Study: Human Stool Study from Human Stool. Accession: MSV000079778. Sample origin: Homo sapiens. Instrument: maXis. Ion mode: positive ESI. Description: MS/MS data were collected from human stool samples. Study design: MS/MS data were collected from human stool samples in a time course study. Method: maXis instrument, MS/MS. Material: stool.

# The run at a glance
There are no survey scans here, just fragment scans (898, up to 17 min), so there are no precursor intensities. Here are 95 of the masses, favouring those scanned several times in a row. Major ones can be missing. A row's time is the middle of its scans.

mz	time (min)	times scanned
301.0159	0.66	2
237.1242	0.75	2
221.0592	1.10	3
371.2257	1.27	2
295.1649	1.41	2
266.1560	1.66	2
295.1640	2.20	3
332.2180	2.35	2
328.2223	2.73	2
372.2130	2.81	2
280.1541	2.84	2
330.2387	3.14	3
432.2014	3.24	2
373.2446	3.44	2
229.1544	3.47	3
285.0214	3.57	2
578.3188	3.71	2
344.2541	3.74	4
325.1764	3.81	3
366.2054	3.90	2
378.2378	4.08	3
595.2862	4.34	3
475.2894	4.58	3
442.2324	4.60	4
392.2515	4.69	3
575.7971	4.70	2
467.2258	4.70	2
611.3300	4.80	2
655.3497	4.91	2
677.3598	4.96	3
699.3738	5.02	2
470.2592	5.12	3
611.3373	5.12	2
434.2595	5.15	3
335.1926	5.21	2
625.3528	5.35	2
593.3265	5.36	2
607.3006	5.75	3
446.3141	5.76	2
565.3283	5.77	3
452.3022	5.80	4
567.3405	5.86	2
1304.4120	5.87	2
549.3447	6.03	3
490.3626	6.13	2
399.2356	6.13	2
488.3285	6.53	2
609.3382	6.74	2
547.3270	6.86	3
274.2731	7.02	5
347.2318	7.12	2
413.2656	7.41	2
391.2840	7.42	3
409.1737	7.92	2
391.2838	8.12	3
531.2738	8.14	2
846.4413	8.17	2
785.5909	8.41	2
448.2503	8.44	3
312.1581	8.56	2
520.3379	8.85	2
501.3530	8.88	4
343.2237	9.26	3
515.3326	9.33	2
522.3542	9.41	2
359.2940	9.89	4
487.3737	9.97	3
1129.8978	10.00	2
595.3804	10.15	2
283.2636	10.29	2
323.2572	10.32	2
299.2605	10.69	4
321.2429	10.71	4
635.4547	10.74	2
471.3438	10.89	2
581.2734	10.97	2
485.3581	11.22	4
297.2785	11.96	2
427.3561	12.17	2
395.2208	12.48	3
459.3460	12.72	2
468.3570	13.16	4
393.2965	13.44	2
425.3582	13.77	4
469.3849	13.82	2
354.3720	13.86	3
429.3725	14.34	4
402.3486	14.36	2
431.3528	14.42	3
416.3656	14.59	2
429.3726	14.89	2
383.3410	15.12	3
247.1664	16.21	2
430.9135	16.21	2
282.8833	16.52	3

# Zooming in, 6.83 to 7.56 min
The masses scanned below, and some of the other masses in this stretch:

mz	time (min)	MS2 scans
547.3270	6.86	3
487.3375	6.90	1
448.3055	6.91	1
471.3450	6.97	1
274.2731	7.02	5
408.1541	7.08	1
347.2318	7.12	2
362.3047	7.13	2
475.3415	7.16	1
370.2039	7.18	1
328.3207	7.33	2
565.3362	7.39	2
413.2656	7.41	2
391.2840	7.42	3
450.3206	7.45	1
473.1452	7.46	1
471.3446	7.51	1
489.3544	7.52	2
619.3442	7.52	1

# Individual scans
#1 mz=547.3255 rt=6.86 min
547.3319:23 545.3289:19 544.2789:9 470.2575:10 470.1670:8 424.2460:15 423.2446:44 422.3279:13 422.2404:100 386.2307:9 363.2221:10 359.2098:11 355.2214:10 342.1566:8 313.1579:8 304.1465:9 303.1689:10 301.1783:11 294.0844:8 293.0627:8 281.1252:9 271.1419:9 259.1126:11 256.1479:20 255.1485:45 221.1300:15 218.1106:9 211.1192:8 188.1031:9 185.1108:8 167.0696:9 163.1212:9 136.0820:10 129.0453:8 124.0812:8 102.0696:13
C32H43N4O4+; most likely C32H42N4O4 as [M+H]+. No structure assigned. Class: Tetrapyrroles and derivatives. A better scan would help confirm this.
Fragment ions:
- 129.0453: C8H5N2+
- 167.0696: C9H11O3+
- 188.1031: C7H14N3O3+
- 211.1192: C9H15N4O2+
- 221.1300: C12H17N2O2+
- 255.1485: C16H19N2O+
- 259.1126: C19H15O+
- 271.1419: C11H19N4O4+
- 281.1252: C12H17N4O4+
- 301.1783: C19H25O3+
- 303.1689: C17H23N2O3+
- 304.1465: C19H18N3O+
- 386.2307: C23H32NO4+

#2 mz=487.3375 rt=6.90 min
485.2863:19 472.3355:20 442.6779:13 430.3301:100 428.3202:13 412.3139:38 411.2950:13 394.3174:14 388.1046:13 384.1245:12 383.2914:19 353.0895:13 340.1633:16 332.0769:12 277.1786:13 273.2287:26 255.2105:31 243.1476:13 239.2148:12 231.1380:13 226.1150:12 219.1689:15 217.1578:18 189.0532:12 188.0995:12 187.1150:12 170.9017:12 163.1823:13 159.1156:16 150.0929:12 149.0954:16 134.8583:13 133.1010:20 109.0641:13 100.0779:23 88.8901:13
Tentative composition C30H47O5+. A better scan would help confirm this. Much of the strong signal is not assigned to this ion.

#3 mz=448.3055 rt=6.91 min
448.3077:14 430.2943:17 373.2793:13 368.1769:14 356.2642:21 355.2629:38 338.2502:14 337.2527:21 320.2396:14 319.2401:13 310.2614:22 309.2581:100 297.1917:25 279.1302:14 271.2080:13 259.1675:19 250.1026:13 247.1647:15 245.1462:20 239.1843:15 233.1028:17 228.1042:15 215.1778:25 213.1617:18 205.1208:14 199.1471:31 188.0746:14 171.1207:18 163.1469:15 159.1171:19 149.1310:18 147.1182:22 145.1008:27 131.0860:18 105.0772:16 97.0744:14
Tentative composition C26H42NO5+. Class: Steroids and steroid derivatives.
Fragment ions:
- 131.0860: C10H11+
- 145.1008: C11H13+
- 147.1182: C11H15+
- 159.1171: C12H15+
- 199.1471: C15H19+
- 228.1042: C14H14NO2+
- 259.1675: C17H23O2+
- 271.2080: C19H27O+
- 309.2581: C23H33+
- 319.2401: C24H31+
- 320.2396: C23H30N+
- 337.2527: C24H33O+
- 338.2502: C23H32NO+
- 355.2629: C24H35O2+ loss of C2H7NO3
- 430.2943: C26H40NO4+ loss of H2O
- 448.3077: C26H42NO5+ precursor

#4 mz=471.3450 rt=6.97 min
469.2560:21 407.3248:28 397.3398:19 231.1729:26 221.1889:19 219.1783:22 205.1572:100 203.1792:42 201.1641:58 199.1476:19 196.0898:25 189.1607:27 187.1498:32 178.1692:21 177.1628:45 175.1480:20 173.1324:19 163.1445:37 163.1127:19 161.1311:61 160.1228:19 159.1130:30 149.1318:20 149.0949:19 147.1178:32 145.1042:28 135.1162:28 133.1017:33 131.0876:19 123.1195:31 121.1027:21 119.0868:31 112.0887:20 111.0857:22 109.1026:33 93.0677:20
Composition C30H47O4+; not identified further.

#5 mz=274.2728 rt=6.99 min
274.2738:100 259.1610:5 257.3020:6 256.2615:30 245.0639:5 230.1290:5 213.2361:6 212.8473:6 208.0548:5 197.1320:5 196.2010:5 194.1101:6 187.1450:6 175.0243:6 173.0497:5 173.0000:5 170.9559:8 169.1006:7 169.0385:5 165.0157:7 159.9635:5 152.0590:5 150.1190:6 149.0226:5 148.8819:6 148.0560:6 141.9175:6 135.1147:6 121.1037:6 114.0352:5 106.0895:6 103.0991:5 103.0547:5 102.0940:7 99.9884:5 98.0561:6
Tentative composition C16H36NO2+.

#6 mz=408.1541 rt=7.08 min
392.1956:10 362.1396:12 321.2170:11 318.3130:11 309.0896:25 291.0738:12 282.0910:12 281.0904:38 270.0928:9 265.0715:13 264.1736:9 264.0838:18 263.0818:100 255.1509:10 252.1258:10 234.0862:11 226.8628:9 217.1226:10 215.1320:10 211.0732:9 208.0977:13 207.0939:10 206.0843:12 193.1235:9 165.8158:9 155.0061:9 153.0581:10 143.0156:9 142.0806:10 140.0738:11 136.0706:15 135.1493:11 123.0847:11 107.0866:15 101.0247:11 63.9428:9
C22H22N3O5+; most likely C22H21N3O5 as [M+H]+. No structure assigned. A better scan would help confirm this.
Chance of each structure for C22H21N3O5 [M+H]+:
- CC(C)C(NC(=O)c1cc2c([nH]c3ccccc32)c(-c2ccc(CO)o2)n1)C(=O)O (in silico) 0.21
- not listed 0.79
Fragment ions:
- 101.0247: C4H5O3+
- 107.0866: C8H11+
- 136.0706: C3H10N3O3+
- 193.1235: C12H17O2+
- 207.0939: C14H11N2+
- 208.0977: C11H14NO3+
- 211.0732: C9H11N2O4+
- 217.1226: C14H17O2+
- 234.0862: C11H12N3O3+
- 255.1509: C16H19N2O+
- 263.0818: C16H11N2O2+
- 264.1736: C19H22N+
- 270.0928: C19H12NO+
- 281.0904: C16H13N2O3+
- 309.0896: C17H13N2O4+ loss of C5H9NO

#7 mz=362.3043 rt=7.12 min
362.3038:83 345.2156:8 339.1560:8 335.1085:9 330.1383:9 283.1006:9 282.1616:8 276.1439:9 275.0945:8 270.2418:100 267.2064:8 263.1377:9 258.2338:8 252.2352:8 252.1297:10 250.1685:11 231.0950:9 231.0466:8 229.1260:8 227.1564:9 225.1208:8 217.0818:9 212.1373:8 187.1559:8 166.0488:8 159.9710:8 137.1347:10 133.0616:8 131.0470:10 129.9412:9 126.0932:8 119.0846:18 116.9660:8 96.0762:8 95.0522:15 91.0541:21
Tentative composition C23H40NO2+.
Chance of each structure:
- Benzyl-(1-ethoxycarbonyl-undecyl)-dimethyl-ammonium, CCCCCCCCCCC(C(=O)OCC)[N+](C)(C)Cc1ccccc1 as [M]+ 0.07
- CN(CCCCCCCCCCCCCCC(=O)O)Cc1ccccc1 as [M+H]+ (in silico) 0.05
- not listed 0.88
Fragment ions:
- 91.0541: C7H7+
- 119.0846: C9H11+
- 270.2418: C16H32NO2+ loss of C7H8
- 362.3038: C23H40NO2+ precursor

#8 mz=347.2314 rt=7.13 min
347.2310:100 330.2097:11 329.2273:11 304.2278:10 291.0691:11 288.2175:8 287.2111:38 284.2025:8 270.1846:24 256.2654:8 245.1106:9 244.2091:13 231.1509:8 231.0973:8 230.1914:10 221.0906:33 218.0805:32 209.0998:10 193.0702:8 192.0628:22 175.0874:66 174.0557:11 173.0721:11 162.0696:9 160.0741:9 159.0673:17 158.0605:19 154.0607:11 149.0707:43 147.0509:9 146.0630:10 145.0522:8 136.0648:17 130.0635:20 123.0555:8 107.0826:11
C20H31N2O3+; most likely C20H30N2O3 as [M+H]+. No structure assigned.
Fragment ions:
- 107.0826: C3H11N2O2+
- 123.0555: C6H7N2O+
- 149.0707: C8H9N2O+
- 158.0605: C10H8NO+
- 173.0721: C10H9N2O+
- 174.0557: C10H8NO2+
- 175.0874: C10H11N2O+
- 218.0805: C12H12NO3+
- 221.0906: C11H13N2O3+
- 230.1914: C16H24N+
- 231.1509: C14H19N2O+
- 270.1846: C18H24NO+ loss of C2H7NO2
- 284.2025: C19H26NO+ loss of CH5NO2
- 287.2111: C18H27N2O+ loss of C2H4O2
- 304.2278: C19H30NO2+ loss of HNCO
- 330.2097: C20H28NO3+ loss of NH3
- 347.2310: C20H31N2O3+ precursor

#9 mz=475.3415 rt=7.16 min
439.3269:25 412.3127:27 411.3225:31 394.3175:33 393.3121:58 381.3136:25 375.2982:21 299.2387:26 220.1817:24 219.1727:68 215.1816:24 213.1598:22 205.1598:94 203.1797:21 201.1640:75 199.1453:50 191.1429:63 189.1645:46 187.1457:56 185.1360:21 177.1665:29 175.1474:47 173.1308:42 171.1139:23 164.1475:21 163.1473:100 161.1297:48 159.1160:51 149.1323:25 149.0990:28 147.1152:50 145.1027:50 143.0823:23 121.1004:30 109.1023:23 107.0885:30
Tentative composition C29H47O5+.
Fragment ions:
- 109.1023: C8H13+
- 121.1004: C9H13+
- 145.1027: C11H13+
- 149.1323: C11H17+
- 159.1160: C12H15+
- 163.1473: C12H19+
- 175.1474: C13H19+
- 189.1645: C14H21+
- 191.1429: C13H19O+
- 201.1640: C15H21+
- 203.1797: C15H23+
- 205.1598: C14H21O+
- 215.1816: C16H23+
- 299.2387: C21H31O+
- 381.3136: C27H41O+ loss of C2H6O4

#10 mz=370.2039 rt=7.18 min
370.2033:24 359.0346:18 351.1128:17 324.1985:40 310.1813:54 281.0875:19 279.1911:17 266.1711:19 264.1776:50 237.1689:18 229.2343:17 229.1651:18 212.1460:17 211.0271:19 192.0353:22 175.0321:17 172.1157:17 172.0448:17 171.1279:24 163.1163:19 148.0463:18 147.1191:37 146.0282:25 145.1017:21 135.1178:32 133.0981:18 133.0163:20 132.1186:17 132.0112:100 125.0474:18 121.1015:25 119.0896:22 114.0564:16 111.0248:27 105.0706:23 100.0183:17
Tentative composition C19H32NO4S+.
Fragment ions:
- 105.0706: C8H9+
- 114.0564: C5H8NO2+
- 119.0896: C6H15S+
- 121.1015: C9H13+
- 132.0112: C4H6NO2S+
- 135.1178: C10H15+
- 145.1017: C11H13+
- 146.0282: C5H8NO2S+
- 147.1191: C8H19S+
- 163.1163: C8H19OS+
- 172.1157: C9H18NS+
- 212.1460: C12H22NS+
- 237.1689: C15H25S+
- 324.1985: C18H30NO2S+ loss of CH2O2
- 370.2033: C19H32NO4S+ precursor

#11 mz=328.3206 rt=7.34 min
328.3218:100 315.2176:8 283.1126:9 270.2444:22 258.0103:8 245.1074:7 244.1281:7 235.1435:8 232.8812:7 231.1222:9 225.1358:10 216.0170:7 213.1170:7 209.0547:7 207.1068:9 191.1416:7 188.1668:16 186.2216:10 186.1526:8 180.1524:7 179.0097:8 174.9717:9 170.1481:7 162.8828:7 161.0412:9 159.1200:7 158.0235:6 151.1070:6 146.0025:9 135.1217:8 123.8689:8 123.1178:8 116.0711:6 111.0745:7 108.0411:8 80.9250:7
Tentative composition C20H42NO2+.

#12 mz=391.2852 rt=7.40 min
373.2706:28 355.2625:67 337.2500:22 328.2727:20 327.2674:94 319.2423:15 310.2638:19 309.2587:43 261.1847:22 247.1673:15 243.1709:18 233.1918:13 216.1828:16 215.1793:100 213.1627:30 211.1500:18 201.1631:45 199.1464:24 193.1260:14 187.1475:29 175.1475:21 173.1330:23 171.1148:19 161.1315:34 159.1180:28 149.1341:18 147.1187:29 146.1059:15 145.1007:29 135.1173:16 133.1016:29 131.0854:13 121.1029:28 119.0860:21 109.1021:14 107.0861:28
C24H38O4, seen as [M+H]+. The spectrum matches 12-Ketolithocholic acid, CC(CCC(=O)O)C1CCC2C3CCC4CC(O)CCC4(C)C3CC(=O)C12C (MSI level 2). Class: Lipids and lipid-like molecules / Steroids and steroid derivatives.
Fragment ions:
- 107.0861: C8H11+
- 109.1021: C8H13+
- 119.0860: C9H11+
- 121.1029: C9H13+
- 131.0854: C10H11+
- 133.1016: C10H13+
- 135.1173: C10H15+
- 145.1007: C11H13+
- 149.1341: C11H17+
- 159.1180: C12H15+
- 161.1315: C12H17+
- 173.1330: C13H17+
- 175.1475: C13H19+
- 187.1475: C14H19+
- 201.1631: C15H21+
- 211.1500: C16H19+
- 213.1627: C16H21+
- 215.1793: C16H23+
- 261.1847: C17H25O2+
- 309.2587: C23H33+
- 319.2423: C24H31+
- 327.2674: C23H35O+ loss of CH2O2 + H2O
- 355.2625: C24H35O2+ loss of 2 H2O

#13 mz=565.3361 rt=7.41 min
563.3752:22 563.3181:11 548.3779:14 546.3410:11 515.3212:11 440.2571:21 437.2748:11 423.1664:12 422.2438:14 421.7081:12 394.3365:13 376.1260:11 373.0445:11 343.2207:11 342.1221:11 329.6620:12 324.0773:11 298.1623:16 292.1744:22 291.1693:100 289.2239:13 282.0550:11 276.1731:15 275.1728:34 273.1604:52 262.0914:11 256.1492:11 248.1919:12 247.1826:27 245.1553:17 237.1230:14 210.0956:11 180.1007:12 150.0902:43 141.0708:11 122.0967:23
Fragments with one fitting formula: 141.0708 C11H9+, 122.0967 C8H12N+.

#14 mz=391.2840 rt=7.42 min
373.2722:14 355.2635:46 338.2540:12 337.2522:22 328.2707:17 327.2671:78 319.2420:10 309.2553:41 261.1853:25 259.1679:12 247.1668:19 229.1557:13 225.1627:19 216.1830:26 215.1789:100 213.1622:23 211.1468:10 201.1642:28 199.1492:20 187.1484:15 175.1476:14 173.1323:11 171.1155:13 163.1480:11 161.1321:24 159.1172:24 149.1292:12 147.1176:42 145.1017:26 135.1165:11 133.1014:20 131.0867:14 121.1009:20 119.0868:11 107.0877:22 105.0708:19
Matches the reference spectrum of 12-Ketolithocholic acid. Formula C24H38O4, ion [M+H]+, structure CC(CCC(=O)O)C1CCC2C3CCC4CC(O)CCC4(C)C3CC(=O)C12C. Class: Lipids and lipid-like molecules > Steroids and steroid derivatives.
Fragment ions:
- 105.0708: C8H9+
- 119.0868: C9H11+
- 121.1009: C9H13+
- 131.0867: C10H11+
- 133.1014: C10H13+
- 135.1165: C10H15+
- 145.1017: C11H13+
- 147.1176: C11H15+
- 159.1172: C12H15+
- 161.1321: C12H17+
- 163.1480: C12H19+
- 173.1323: C13H17+
- 175.1476: C13H19+
- 187.1484: C14H19+
- 199.1492: C15H19+
- 201.1642: C15H21+
- 211.1468: C16H19+
- 215.1789: C16H23+
- 259.1679: C17H23O2+
- 261.1853: C17H25O2+
- 319.2420: C24H31+
- 327.2671: C23H35O+ loss of CH2O2 + H2O
- 337.2522: C24H33O+ loss of 3 H2O
- 355.2635: C24H35O2+ loss of 2 H2O
- 373.2722: C24H37O3+ loss of H2O

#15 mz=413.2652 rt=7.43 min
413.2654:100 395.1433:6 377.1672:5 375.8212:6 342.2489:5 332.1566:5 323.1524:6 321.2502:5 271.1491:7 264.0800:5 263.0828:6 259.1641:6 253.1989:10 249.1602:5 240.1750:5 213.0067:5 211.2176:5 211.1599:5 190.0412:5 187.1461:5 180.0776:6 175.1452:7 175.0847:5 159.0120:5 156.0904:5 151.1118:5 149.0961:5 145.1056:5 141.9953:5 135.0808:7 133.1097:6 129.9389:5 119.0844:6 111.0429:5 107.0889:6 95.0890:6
Appears at about the same time as scan 12, and the two masses fit one molecule, C24H38O4, as [M+H]+ there and [M+Na]+ here. That would make the ion C24H38NaO4+.

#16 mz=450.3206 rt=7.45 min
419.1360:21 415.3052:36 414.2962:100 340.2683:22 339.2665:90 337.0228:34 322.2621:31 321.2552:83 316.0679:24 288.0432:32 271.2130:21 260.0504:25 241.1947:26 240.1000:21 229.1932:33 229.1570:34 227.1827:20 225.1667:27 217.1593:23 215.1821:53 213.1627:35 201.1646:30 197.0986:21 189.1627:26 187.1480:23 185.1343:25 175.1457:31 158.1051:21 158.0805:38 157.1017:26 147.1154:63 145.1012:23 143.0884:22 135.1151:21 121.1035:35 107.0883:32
[M+H]+ of C26H43NO5; best candidate, uncertain: glycodeoxycholic acid, CC(CCC(=O)NCC(=O)O)C1CCC2C3CCC4CC(O)CCC4(C)C3CC(O)C12C.

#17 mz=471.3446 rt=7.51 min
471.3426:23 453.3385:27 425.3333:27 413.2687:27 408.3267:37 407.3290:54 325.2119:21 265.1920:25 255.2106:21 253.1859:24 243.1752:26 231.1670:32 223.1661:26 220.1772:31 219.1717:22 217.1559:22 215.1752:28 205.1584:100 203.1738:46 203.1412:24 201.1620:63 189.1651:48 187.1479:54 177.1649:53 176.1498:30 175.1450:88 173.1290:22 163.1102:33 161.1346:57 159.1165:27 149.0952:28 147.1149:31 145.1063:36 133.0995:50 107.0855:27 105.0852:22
Composition C30H47O4+; not identified further.

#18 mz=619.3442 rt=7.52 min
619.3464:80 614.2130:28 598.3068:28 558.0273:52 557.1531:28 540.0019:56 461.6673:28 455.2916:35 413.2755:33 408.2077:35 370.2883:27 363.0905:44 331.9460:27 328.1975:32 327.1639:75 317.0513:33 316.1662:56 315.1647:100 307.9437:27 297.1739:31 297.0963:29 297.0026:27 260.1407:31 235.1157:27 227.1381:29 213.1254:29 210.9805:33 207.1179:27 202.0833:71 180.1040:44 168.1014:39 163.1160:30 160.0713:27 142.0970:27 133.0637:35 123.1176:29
Likely Stercobilinogen, CCC1C(=O)NC(Cc2[nH]c(Cc3[nH]c(CC4NC(=O)C(C)C4CC)c(C)c3CCC(=O)O)c(CCC(=O)O)c2C)C1C (C33H48N4O6, [M+Na]+). A better scan would help confirm this.
Chance of each structure for C33H48N4O6 [M+Na]+:
- Stercobilinogen, CCC1C(=O)NC(Cc2[nH]c(Cc3[nH]c(CC4NC(=O)C(C)C4CC)c(C)c3CCC(=O)O)c(CCC(=O)O)c2C)C1C 0.72
- not listed 0.28
Fragment ions:
- 123.1176: C9H15+
- 142.0970: C6H12N3O+
- 160.0713: C5H10N3O3+
- 168.1014: C9H14NO2+
- 207.1179: C16H15+
- 235.1157: C9H16N4NaO2+
- 297.1739: C17H21N4O+
- 370.2883: C23H36N3O+
- 619.3464: C33H48N4NaO6+ precursor

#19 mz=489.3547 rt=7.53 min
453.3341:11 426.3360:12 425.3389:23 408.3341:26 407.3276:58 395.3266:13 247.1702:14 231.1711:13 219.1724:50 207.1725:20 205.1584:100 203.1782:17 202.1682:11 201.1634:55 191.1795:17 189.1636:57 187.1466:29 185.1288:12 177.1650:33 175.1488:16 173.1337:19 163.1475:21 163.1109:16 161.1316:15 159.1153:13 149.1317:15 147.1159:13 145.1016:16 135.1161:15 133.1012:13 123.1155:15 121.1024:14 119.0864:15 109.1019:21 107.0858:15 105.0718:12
[M+H]+ of C30H48O5: euscaphic acid, CC1CCC2(C(=O)O)CCC3(C)C(=CCC4C5(C)CC(O)C(O)C(C)(C)C5CCC43C)C2C1(C)O, or an isomer much like it. Class: Prenol lipids.
Chance of each structure for C30H48O5 [M+H]+:
- euscaphic acid, CC1CCC2(C(=O)O)CCC3(C)C(=CCC4C5(C)CC(O)C(O)C(C)(C)C5CCC43C)C2C1(C)O 0.48
- arjunic acid, CC1(C)CCC2(C(=O)O)CCC3(C)C(=CCC4C5(C)CC(O)C(O)C(C)(C)C5CCC43C)C2C1O 0.07
- CC(C(=O)O)C1(O)CCC2C3=CCC4C5(C)CC(O)C(O)C(C)(C)C5CCC4(C)C3(C)CCC21C 0.04
- CC1(C)CCC2(C(=O)O)CCC3(C)C(=CCC4C5(C)CC(O)C(O)C(C)(C)C5CCC43C)C2(O)C1 0.04
- not listed 0.37
Fragment ions:
- 107.0858: C8H11+
- 109.1019: C8H13+
- 119.0864: C9H11+
- 121.1024: C9H13+
- 133.1012: C10H13+
- 135.1161: C10H15+
- 145.1016: C11H13+
- 147.1159: C11H15+
- 149.1317: C11H17+
- 161.1316: C12H17+
- 163.1109: C11H15O+
- 163.1475: C12H19+
- 173.1337: C13H17+
- 175.1488: C13H19+
- 177.1650: C13H21+
- 189.1636: C14H21+
- 191.1795: C14H23+
- 201.1634: C15H21+
- 203.1782: C15H23+
- 205.1584: C14H21O+
- 247.1702: C16H23O2+
- 425.3389: C29H45O2+ loss of CH2O2 + H2O
- 453.3341: C30H45O3+ loss of 2 H2O

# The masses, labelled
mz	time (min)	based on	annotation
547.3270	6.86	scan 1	probably C32H42N4O4 [M+H]+
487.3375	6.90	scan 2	tentatively C30H47O5+ (the spectrum may be mixed)
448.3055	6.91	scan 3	tentatively C26H42NO5+
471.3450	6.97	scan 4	probably C30H47O4+
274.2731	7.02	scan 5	tentatively C16H36NO2+
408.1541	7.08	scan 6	probably C22H21N3O5 [M+H]+
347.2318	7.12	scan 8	probably C20H30N2O3 [M+H]+
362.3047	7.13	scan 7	tentatively C23H40NO2+
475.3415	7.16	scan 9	tentatively C29H47O5+
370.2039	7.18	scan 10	tentatively C19H32NO4S+
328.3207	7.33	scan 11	tentatively C20H42NO2+
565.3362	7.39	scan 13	unassigned
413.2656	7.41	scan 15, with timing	probably [M+Na]+ of the molecule that gives 391.2840 (putatively 12-Ketolithocholic acid)
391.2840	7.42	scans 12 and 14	putatively 12-Ketolithocholic acid, C24H38O4 [M+H]+
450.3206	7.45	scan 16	tentatively glycodeoxycholic acid, C26H43NO5 [M+H]+
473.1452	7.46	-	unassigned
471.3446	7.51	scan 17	probably C30H47O4+
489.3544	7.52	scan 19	euscaphic acid or an isomer, C30H48O5 [M+H]+
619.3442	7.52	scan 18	likely Stercobilinogen, C33H48N4O6 [M+Na]+

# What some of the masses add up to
- At 7.42 min, 2 masses probably come from one molecule, putatively 12-Ketolithocholic acid (C24H38O4): 391.2840 [M+H]+ and 413.2656 [M+Na]+.